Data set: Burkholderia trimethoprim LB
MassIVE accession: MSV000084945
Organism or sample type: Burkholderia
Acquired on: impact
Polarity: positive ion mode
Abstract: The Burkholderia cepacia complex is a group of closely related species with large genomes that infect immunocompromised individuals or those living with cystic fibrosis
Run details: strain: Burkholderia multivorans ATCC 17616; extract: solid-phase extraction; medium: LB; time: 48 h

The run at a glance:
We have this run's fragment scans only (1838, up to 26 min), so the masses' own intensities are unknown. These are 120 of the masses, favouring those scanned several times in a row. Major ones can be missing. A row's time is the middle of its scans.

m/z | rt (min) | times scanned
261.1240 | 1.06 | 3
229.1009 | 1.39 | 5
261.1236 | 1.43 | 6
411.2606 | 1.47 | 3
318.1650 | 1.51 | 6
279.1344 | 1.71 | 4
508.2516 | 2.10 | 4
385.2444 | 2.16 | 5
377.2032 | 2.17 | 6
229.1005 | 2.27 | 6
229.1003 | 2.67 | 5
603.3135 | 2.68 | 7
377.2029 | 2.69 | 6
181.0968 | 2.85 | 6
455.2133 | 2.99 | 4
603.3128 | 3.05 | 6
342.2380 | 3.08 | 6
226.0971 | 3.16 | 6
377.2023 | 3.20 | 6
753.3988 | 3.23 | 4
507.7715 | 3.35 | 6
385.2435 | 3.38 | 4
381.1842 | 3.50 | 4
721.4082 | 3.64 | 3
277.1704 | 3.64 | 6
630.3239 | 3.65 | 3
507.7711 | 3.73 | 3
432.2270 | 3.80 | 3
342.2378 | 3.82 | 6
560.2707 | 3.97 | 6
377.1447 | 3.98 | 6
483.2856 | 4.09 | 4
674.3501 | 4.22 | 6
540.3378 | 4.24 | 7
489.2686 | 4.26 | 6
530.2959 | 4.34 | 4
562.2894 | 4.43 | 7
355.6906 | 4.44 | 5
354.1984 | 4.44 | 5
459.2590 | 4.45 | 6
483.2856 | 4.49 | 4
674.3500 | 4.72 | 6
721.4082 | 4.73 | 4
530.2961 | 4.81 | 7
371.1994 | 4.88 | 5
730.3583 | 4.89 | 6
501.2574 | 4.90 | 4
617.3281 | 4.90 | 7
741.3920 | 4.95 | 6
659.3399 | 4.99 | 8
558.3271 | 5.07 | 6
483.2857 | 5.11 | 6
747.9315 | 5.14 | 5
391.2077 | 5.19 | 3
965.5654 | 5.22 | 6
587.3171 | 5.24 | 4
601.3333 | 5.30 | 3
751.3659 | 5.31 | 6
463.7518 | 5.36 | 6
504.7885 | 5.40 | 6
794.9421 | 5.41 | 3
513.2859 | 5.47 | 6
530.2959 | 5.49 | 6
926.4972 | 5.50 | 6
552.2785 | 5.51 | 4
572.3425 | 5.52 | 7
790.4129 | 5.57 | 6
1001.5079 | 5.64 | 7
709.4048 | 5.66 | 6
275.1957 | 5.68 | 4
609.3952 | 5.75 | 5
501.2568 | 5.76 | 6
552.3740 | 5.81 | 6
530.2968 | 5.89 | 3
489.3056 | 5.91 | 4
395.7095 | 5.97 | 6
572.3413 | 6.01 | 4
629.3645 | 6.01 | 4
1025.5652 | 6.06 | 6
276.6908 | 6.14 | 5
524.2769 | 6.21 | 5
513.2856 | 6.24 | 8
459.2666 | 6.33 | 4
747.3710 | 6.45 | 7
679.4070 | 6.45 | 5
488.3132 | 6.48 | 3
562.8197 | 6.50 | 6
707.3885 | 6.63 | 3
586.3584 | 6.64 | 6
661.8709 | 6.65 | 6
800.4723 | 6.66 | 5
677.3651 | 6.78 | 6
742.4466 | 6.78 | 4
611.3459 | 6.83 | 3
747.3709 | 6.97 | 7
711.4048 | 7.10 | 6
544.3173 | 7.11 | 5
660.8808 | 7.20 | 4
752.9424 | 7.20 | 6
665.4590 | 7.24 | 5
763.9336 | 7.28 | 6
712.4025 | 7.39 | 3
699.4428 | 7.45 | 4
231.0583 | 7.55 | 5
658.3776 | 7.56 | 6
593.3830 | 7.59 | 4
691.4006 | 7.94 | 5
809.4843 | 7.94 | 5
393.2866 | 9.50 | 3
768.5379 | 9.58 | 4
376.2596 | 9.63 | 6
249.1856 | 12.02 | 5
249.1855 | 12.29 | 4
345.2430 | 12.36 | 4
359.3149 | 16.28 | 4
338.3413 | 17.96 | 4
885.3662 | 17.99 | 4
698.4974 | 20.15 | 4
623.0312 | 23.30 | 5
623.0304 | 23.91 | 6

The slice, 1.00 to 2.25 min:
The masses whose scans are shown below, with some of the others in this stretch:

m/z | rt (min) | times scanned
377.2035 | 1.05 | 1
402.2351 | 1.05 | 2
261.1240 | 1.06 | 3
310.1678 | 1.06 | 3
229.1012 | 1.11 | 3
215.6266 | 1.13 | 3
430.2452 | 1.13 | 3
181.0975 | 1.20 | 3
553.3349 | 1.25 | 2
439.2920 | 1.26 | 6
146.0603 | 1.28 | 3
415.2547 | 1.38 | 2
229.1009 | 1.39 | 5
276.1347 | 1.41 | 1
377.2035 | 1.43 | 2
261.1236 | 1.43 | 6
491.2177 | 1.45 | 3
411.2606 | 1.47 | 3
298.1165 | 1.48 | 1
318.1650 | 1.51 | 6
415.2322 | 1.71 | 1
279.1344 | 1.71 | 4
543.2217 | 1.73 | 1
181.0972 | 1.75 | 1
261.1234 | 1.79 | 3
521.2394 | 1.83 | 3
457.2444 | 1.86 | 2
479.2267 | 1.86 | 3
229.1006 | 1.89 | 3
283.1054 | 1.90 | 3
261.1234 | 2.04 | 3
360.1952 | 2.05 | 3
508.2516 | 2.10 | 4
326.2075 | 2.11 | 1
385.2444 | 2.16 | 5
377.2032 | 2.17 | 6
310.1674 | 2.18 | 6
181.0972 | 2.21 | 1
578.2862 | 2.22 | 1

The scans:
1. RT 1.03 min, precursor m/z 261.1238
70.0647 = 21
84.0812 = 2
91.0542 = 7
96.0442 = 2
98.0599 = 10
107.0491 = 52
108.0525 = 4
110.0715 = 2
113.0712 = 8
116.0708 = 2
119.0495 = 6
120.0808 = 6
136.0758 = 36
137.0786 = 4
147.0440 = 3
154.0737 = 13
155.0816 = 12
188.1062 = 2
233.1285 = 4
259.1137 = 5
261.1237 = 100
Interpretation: C14H16N2O3, seen as [M+H]+. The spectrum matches cyclo(tyrosyl-prolyl), O=C1C(Cc2ccc(O)cc2)N=C(O)C2CCCN12 (MSI level 2).
Annotated peaks:
  70.0647: C4H8N+ pyrrolinium (proline/pyrrolidine immonium)
  91.0542: C7H7+ benzyl/tropylium
  98.0599: C5H8NO+
  107.0491: C7H7O+ hydroxybenzyl
  113.0712: C5H9N2O+
  119.0495: C8H7O+
  136.0758: C8H10NO+ tyrosine immonium
  147.0440: C9H7O2+
  155.0816: C7H11N2O2+ (piece *C1N=C(O)C2CCCN2C1=O)
  188.1062: C12H14NO+ (C2H3NO2 lost)
  233.1285: C13H17N2O2+ (CO lost)
  261.1237: C14H17N2O3+ precursor

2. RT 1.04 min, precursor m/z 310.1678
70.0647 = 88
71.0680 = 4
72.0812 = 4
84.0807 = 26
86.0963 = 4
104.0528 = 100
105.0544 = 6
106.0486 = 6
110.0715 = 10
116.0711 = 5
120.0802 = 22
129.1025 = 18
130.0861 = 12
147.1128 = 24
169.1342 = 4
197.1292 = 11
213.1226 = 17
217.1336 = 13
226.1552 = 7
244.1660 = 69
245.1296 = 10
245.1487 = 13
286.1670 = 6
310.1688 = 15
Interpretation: Low-mass fragments fit 106.0486 C3H8NO3+, 84.0807 C5H10N+, 70.0647 C4H8N+. Commonly read as 84.0807 (lysine or pipecolate immonium), 70.0647 (proline immonium), though other structures fit.

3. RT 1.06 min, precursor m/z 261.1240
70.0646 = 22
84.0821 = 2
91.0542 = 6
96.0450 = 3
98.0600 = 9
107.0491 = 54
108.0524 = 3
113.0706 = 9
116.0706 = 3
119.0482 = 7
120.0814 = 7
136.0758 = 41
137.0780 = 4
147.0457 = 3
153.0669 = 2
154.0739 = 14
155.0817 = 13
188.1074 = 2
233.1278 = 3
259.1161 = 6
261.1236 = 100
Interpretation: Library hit: cyclo(tyrosyl-prolyl); C14H16N2O3; [M+H]+; O=C1C(Cc2ccc(O)cc2)N=C(O)C2CCCN12.
Annotated peaks:
  70.0646: C4H8N+ pyrrolinium (proline/pyrrolidine immonium)
  91.0542: C7H7+ benzyl/tropylium
  98.0600: C5H8NO+
  107.0491: C7H7O+ hydroxybenzyl
  113.0706: C5H9N2O+
  119.0482: C8H7O+
  136.0758: C8H10NO+ tyrosine immonium
  153.0669: C7H9N2O2+ (piece *C1N=C(O)C2CCCN2C1=O)
  155.0817: C7H11N2O2+ (piece *C1N=C(O)C2CCCN2C1=O)
  188.1074: C12H14NO+ (C2H3NO2 lost)
  233.1278: C13H17N2O2+ (CO lost)
  261.1236: C14H17N2O3+ precursor

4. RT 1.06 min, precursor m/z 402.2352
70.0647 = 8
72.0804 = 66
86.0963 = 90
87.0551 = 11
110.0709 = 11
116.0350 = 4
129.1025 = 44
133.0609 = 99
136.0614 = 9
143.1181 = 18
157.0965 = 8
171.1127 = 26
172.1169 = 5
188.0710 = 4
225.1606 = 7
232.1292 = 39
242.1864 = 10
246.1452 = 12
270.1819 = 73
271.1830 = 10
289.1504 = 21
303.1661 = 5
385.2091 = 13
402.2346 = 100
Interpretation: Likely formula C17H31N5O6 ([M+H]+, ion C17H32N5O6+). Likely class: Polypeptides.
Ranked candidates for C17H31N5O6 [M+H]+:
  CCC(C)C(N)C(=O)NCC(=O)NC(C(=O)NC(CC(N)=O)C(=O)O)C(C)C (in silico), p=0.10
  CC(C)CC(N)C(=O)NCC(=O)NC(C(=O)NC(CC(N)=O)C(=O)O)C(C)C (in silico), p=0.06
  none of these, p=0.84
Annotated peaks:
  70.0647: C4H8N+
  72.0804: C4H10N+
  86.0963: C5H12N+
  87.0551: C3H7N2O+
  110.0709: C5H8N3+
  116.0350: C4H6NO3+
  129.1025: C6H13N2O+
  133.0609: C4H9N2O3+
  143.1181: C7H15N2O+
  157.0965: C7H13N2O2+
  171.1127: C8H15N2O2+
  188.0710: C11H10NO2+
  225.1606: C12H21N2O2+
  232.1292: C9H18N3O4+
  242.1864: C12H24N3O2+
  246.1452: C10H20N3O4+
  270.1819: C13H24N3O3+
  289.1504: C11H21N4O5+
  303.1661: C12H23N4O5+ (C5H9NO lost)
  385.2091: C17H29N4O6+ (NH3 lost)
  402.2346: C17H32N5O6+ precursor

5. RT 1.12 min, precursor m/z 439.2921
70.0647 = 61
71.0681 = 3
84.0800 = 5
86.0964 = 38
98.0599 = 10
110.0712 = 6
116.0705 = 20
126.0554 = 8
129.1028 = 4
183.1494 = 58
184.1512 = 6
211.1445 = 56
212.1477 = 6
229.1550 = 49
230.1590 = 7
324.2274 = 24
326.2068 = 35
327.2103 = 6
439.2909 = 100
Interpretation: Likely formula C22H38N4O5 ([M+H]+, ion C22H39N4O5+). Likely class: Polypeptides.
Ranked candidates for C22H38N4O5 [M+H]+:
  CC(C)CC(N)C(=O)N1CCCC1C(=O)N1CCCC1C(=O)NC(CC(C)C)C(=O)O, p=0.04
  CCC(C)C(NC(=O)C1CCCN1C(=O)C1CCCN1C(=O)C(N)CC(C)C)C(=O)O (in silico), p=0.04
  CCC(C)C(N)C(=O)N1CCCC1C(=O)N1CCCC1C(=O)NC(C(=O)O)C(C)CC (in silico), p=0.03
  CCC(C)C(N)C(=O)N1CCCC1C(=O)N1CCCC1C(=O)NC(CC(C)C)C(=O)O (in silico), p=0.03
  none of these, p=0.86
Annotated peaks:
  70.0647: C4H8N+
  84.0800: C5H10N+
  86.0964: C5H12N+
  98.0599: C5H8NO+
  110.0712: C5H8N3+
  116.0705: C5H10NO2+
  126.0554: C6H8NO2+
  129.1028: C6H13N2O+
  229.1550: C11H21N2O3+
  324.2274: C17H30N3O3+
  326.2068: C16H28N3O4+
  439.2909: C22H39N4O5+ precursor

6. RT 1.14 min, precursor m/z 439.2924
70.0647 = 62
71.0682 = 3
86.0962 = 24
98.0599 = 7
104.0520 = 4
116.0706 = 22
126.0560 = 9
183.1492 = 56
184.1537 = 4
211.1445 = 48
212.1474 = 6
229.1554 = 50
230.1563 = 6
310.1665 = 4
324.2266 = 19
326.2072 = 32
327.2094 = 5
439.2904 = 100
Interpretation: Likely formula C22H38N4O5 ([M+H]+, ion C22H39N4O5+). Likely class: Polypeptides.
Ranked candidates for C22H38N4O5 [M+H]+:
  CC(C)CC(N)C(=O)N1CCCC1C(=O)N1CCCC1C(=O)NC(CC(C)C)C(=O)O, p=0.04
  CCC(C)C(NC(=O)C1CCCN1C(=O)C1CCCN1C(=O)C(N)CC(C)C)C(=O)O (in silico), p=0.04
  CCC(C)C(N)C(=O)N1CCCC1C(=O)N1CCCC1C(=O)NC(C(=O)O)C(C)CC (in silico), p=0.03
  CCC(C)C(N)C(=O)N1CCCC1C(=O)N1CCCC1C(=O)NC(CC(C)C)C(=O)O (in silico), p=0.03
  none of these, p=0.86
Annotated peaks:
  70.0647: C4H8N+
  86.0962: C5H12N+
  98.0599: C5H8NO+
  116.0706: C5H10NO2+
  126.0560: C6H8NO2+
  229.1554: C11H21N2O3+
  310.1665: C16H24NO5+
  324.2266: C17H30N3O3+
  326.2072: C16H28N3O4+
  439.2904: C22H39N4O5+ precursor

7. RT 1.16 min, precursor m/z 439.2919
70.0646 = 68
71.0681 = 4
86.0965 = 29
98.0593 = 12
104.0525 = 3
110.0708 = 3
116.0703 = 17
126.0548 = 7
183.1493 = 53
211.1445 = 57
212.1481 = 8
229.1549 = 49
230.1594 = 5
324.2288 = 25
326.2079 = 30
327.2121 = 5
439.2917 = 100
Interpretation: Likely formula C22H38N4O5 ([M+H]+, ion C22H39N4O5+). Likely class: Polypeptides.
Ranked candidates for C22H38N4O5 [M+H]+:
  CC(C)CC(N)C(=O)N1CCCC1C(=O)N1CCCC1C(=O)NC(CC(C)C)C(=O)O, p=0.04
  CCC(C)C(NC(=O)C1CCCN1C(=O)C1CCCN1C(=O)C(N)CC(C)C)C(=O)O (in silico), p=0.04
  CCC(C)C(N)C(=O)N1CCCC1C(=O)N1CCCC1C(=O)NC(C(=O)O)C(C)CC (in silico), p=0.03
  CCC(C)C(N)C(=O)N1CCCC1C(=O)N1CCCC1C(=O)NC(CC(C)C)C(=O)O (in silico), p=0.03
  none of these, p=0.86
Annotated peaks:
  70.0646: C4H8N+
  86.0965: C5H12N+
  98.0593: C5H8NO+
  110.0708: C5H8N3+
  116.0703: C5H10NO2+
  126.0548: C6H8NO2+
  229.1549: C11H21N2O3+
  324.2288: C17H30N3O3+
  326.2079: C16H28N3O4+
  439.2917: C22H39N4O5+ precursor

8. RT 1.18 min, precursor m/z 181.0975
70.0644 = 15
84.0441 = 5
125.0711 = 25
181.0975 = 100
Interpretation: Ion formula C9H13N2O2+; adduct and structure open.
Annotated peaks:
  70.0644: C4H8N+
  84.0441: C4H6NO+ (C5H7NO lost)
  125.0711: C6H9N2O+ (C3H4O lost)
  181.0975: C9H13N2O2+ precursor

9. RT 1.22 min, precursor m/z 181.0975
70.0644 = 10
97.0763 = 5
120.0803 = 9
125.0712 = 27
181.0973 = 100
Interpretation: Ion formula C9H13N2O2+; adduct and structure open.
Annotated peaks:
  70.0644: C4H8N+
  97.0763: C5H9N2+ (C4H4O2 lost)
  125.0712: C6H9N2O+ (C3H4O lost)
  181.0973: C9H13N2O2+ precursor

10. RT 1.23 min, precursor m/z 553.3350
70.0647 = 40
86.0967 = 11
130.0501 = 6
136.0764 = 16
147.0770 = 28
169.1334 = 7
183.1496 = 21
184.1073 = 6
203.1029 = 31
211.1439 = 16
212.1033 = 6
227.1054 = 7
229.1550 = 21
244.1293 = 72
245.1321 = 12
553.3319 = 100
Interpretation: Tentatively CC(C)CC(N)C(=O)N1CCCC1C(=O)NC(C(=O)N1CCCC1C(=O)NC(CCC(N)=O)C(=O)O)C(C)C or a related isomer (C26H44N6O7, [M+H]+).
Annotated peaks:
  70.0647: C4H8N+
  86.0967: C5H12N+
  130.0501: C5H8NO3+
  136.0764: C8H10NO+
  147.0770: C5H11N2O3+
  169.1334: C9H17N2O+
  184.1073: C8H14N3O2+
  212.1033: C9H14N3O3+
  229.1550: C11H21N2O3+
  244.1293: C10H18N3O4+
  553.3319: C26H45N6O7+ precursor

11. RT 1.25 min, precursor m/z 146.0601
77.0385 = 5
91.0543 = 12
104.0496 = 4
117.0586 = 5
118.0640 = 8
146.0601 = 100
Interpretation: [M+H]+ of 4-Hydroxyquinoline (C9H7NO); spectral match. O=c1cc[nH]c2ccccc12 Alternative with the same formula: Indole-3-carboxaldehyde (O=Cc1c[nH]c2ccccc12). Compound class: Organoheterocyclic compounds > Quinolines and derivatives.
Annotated peaks:
  77.0385: C6H5+ (C3H3NO lost)
  91.0543: C7H7+ (C2HNO lost)
  104.0496: C7H6N+ (C2H2O lost)
  118.0640: C8H8N+ (CO lost)
  146.0601: C9H8NO+ precursor

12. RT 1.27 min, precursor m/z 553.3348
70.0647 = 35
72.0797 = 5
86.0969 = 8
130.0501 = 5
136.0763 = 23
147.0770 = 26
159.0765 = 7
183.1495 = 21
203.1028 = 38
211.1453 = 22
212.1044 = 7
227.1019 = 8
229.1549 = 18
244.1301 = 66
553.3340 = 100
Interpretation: Ion formula C26H45N6O7+; adduct and structure open.
Annotated peaks:
  70.0647: C4H8N+
  72.0797: C4H10N+
  86.0969: C5H12N+
  130.0501: C5H8NO3+
  136.0763: C8H10NO+
  147.0770: C5H11N2O3+
  159.0765: C6H11N2O3+
  229.1549: C11H21N2O3+
  244.1301: C10H18N3O4+
  553.3340: C26H45N6O7+ precursor

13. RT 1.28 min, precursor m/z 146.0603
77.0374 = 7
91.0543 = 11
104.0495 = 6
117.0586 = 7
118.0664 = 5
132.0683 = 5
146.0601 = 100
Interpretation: Ion formula C9H8NO+; adduct and structure open.
Annotated peaks:
  77.0374: C6H5+ (C3H3NO lost)
  91.0543: C7H7+ (C2HNO lost)
  104.0495: C7H6N+ (C2H2O lost)
  118.0664: C8H8N+ (CO lost)
  146.0601: C9H8NO+ precursor

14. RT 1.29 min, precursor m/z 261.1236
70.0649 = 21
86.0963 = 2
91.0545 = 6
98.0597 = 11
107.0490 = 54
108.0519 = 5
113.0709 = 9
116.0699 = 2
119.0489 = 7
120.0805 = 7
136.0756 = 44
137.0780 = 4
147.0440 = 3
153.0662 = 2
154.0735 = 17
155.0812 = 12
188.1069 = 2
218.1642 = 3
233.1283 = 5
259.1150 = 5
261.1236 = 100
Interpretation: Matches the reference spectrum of cyclo(tyrosyl-prolyl). Formula C14H16N2O3, ion [M+H]+, structure O=C1C(Cc2ccc(O)cc2)N=C(O)C2CCCN12.
Annotated peaks:
  70.0649: C4H8N+ pyrrolinium (proline/pyrrolidine immonium)
  91.0545: C7H7+ benzyl/tropylium
  98.0597: C5H8NO+
  107.0490: C7H7O+ hydroxybenzyl
  113.0709: C5H9N2O+
  119.0489: C8H7O+
  136.0756: C8H10NO+ tyrosine immonium
  147.0440: C9H7O2+
  153.0662: C7H9N2O2+ (piece *C1N=C(O)C2CCCN2C1=O)
  155.0812: C7H11N2O2+ (piece *C1N=C(O)C2CCCN2C1=O)
  188.1069: C12H14NO+ (C2H3NO2 lost)
  233.1283: C13H17N2O2+ (CO lost)
  261.1236: C14H17N2O3+ precursor

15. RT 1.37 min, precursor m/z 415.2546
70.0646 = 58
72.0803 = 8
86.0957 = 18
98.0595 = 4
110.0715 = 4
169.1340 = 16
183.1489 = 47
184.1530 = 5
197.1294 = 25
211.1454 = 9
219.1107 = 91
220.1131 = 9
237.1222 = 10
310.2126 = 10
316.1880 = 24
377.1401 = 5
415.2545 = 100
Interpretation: Likely formula C19H34N4O6 ([M+H]+, ion C19H35N4O6+). A better scan would help confirm this.
Ranked candidates for C19H34N4O6 [M+H]+:
  CC(C)CC(NC(=O)C1CCCN1C(=O)C(N)C(C)C)C(=O)NC(CO)C(=O)O (in silico), p=0.07
  CCC(C)C(NC(=O)C1CCCN1C(=O)C(N)C(C)C)C(=O)NC(CO)C(=O)O (in silico), p=0.05
  none of these, p=0.88
Annotated peaks:
  70.0646: C4H8N+
  72.0803: C4H10N+
  86.0957: C5H12N+
  98.0595: C5H8NO+
  110.0715: C5H8N3+
  169.1340: C9H17N2O+
  197.1294: C10H17N2O2+
  219.1107: C12H15N2O2+
  237.1222: C12H17N2O3+
  310.2126: C16H28N3O3+
  316.1880: C14H26N3O5+ (C5H9NO lost)
  415.2545: C19H35N4O6+ precursor

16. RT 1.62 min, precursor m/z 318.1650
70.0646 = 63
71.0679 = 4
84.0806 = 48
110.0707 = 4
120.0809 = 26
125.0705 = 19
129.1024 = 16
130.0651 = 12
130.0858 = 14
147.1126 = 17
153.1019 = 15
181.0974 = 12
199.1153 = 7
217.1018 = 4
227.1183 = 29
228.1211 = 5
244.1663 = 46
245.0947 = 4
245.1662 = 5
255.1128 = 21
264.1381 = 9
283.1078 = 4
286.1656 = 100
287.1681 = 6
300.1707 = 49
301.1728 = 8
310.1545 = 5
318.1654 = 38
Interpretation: Mass differences fit C2H2O3 to 244.1663. Low-mass fragments fit 130.0651 C9H8N+, 84.0806 C5H10N+, 70.0646 C4H8N+. Commonly read as 84.0806 (lysine or pipecolate immonium), 70.0646 (proline immonium), though other structures fit.

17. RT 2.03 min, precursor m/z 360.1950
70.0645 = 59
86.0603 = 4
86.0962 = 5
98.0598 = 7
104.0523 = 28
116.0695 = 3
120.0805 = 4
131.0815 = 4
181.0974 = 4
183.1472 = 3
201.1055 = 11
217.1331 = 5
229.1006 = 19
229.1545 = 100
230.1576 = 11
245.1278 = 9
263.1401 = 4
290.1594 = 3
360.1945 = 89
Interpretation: Likely formula C16H29N3O4S ([M+H]+, ion C16H30N3O4S+).
Ranked candidates for C16H29N3O4S [M+H]+:
  Met-Pro-Ile, CCC(C)C(NC(=O)C1CCCN1C(=O)C(N)CCSC)C(=O)O, p=0.19
  Met-Pro-Leu, CSCCC(N)C(=O)N1CCCC1C(=O)NC(CC(C)C)C(=O)O, p=0.08
  Met-Ile-Pro, CCC(C)C(NC(=O)C(N)CCSC)C(=O)N1CCCC1C(=O)O, p=0.07
  Met-Leu-Pro, CSCCC(N)C(=O)NC(CC(C)C)C(=O)N1CCCC1C(=O)O, p=0.03
  none of these, p=0.63
Annotated peaks:
  70.0645: C4H8N+
  86.0962: C5H12N+
  98.0598: C5H8NO+
  104.0523: C4H10NS+
  131.0815: C5H11N2O2+
  201.1055: C9H17N2OS+
  217.1331: C13H17N2O+
  229.1006: C10H17N2O2S+
  229.1545: C11H21N2O3+
  245.1278: C14H17N2O2+
  360.1945: C16H30N3O4S+ precursor

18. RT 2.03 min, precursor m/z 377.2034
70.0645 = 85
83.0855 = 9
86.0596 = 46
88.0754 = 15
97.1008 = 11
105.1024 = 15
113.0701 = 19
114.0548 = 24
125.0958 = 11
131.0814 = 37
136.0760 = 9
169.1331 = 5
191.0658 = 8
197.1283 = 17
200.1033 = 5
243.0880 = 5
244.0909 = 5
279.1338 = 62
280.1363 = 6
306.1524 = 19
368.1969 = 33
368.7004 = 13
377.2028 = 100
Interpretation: Low-mass fragments fit 114.0548 C5H8NO2+, 105.1024 C4H13N2O+, 97.1008 C7H13+, 88.0754 C4H10NO+, 86.0596 C4H8NO+, 83.0855 C6H11+, 70.0645 C4H8N+. Commonly read as 70.0645 (proline immonium), though other structures fit.

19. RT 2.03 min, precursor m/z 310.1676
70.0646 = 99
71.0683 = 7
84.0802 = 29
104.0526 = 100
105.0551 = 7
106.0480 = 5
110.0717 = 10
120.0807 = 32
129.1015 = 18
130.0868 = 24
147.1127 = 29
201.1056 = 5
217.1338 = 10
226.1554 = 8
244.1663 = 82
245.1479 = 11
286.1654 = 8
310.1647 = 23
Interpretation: Low-mass fragments fit 84.0802 C5H10N+, 70.0646 C4H8N+. Commonly read as 84.0802 (lysine or pipecolate immonium), 70.0646 (proline immonium), though other structures fit. Ranked ion formulas (unconfirmed): C13H28NO5S+, score 0.22.

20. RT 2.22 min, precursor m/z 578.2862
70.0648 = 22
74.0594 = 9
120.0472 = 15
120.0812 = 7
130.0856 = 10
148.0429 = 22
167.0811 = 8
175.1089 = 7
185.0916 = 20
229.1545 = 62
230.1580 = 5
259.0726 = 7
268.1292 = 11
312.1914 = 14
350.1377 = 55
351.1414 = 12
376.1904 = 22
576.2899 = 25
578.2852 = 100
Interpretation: Likely formula C24H43N5O9S ([M+H]+, ion C24H44N5O9S+).
Annotated peaks:
  70.0648: C4H8N+
  74.0594: C3H8NO+
  120.0472: C4H10NOS+
  130.0856: C6H12NO2+
  148.0429: C5H10NO2S+
  167.0811: C8H11N2O2+
  175.1089: C7H15N2O3+
  185.0916: C8H13N2O3+
  229.1545: C11H21N2O3+
  268.1292: C12H18N3O4+
  312.1914: C15H26N3O4+
  350.1377: C13H24N3O6S+
  578.2852: C24H44N5O9S+ precursor

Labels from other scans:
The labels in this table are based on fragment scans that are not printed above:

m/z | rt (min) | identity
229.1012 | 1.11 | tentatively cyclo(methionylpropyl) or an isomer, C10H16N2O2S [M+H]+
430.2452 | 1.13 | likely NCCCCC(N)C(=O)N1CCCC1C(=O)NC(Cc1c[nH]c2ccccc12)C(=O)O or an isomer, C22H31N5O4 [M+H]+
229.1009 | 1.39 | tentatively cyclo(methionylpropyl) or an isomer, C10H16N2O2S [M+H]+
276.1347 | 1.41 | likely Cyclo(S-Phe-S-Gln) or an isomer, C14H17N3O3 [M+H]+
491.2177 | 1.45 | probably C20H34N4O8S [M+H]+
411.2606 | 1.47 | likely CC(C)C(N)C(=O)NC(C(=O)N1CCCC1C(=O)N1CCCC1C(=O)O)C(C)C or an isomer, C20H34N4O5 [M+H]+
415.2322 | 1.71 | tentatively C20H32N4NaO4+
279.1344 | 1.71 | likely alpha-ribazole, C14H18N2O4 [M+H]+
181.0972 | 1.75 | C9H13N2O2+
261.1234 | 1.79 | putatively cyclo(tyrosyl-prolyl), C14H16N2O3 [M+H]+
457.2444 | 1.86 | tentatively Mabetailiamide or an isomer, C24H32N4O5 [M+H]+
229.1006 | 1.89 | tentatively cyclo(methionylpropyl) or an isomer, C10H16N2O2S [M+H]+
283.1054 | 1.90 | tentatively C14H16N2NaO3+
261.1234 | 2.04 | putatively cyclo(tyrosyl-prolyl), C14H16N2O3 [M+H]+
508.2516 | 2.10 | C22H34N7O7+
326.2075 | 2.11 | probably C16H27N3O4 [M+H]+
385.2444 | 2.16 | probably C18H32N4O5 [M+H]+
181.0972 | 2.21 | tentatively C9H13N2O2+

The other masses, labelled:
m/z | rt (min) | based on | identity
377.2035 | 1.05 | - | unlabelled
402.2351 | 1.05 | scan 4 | probably C17H31N5O6 [M+H]+
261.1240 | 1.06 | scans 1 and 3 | putatively cyclo(tyrosyl-prolyl), C14H16N2O3 [M+H]+
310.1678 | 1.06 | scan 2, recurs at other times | unlabelled (perhaps background, or a peak's tail)
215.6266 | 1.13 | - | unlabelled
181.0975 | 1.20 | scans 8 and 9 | C9H13N2O2+
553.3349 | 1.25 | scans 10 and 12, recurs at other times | tentatively CC(C)CC(N)C(=O)N1CCCC1C(=O)NC(C(=O)N1CCCC1C(=O)NC(CCC(N)=O)C(=O)O)C(C)C or an isomer, C26H44N6O7 [M+H]+ (perhaps background, or a peak's tail)
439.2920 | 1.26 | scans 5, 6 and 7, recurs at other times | probably C22H38N4O5 [M+H]+ (perhaps background, or a peak's tail)
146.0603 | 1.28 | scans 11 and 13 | putatively 4-Hydroxyquinoline or an isomer, C9H7NO [M+H]+
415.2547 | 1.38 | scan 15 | probably C19H34N4O6 [M+H]+
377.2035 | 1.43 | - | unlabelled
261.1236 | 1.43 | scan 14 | putatively cyclo(tyrosyl-prolyl), C14H16N2O3 [M+H]+
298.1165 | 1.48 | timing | probably [M+Na]+ of the molecule that gives 276.1347 (likely Cyclo(S-Phe-S-Gln) or an isomer)
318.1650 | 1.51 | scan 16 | unlabelled
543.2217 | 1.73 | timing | probably [2M+Na]+ of the molecule that gives 261.1234 (putatively cyclo(tyrosyl-prolyl))
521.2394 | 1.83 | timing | probably [2M+H]+ of the molecule that gives 261.1234 (putatively cyclo(tyrosyl-prolyl))
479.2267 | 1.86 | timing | probably [M+Na]+ of the molecule that gives 457.2444 (tentatively Mabetailiamide or an isomer)
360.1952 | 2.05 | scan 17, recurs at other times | probably C16H29N3O4S [M+H]+ (perhaps background, or a peak's tail)
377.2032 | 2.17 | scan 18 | unlabelled
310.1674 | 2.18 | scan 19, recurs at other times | unlabelled (perhaps background, or a peak's tail)
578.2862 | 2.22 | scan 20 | probably C24H43N5O9S [M+H]+

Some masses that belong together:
- At 1.41 min, 2 masses probably come from one molecule, likely Cyclo(S-Phe-S-Gln) or an isomer (C14H17N3O3): 276.1347 [M+H]+ and 298.1165 [M+Na]+.
- At 1.79 min, 3 masses probably come from one molecule, putatively cyclo(tyrosyl-prolyl) (C14H16N2O3): 261.1234 [M+H]+, 521.2394 [2M+H]+ and 543.2217 [2M+Na]+.
- At 1.86 min, 2 masses probably come from one molecule, tentatively Mabetailiamide or an isomer (C24H32N4O5): 457.2444 [M+H]+ and 479.2267 [M+Na]+.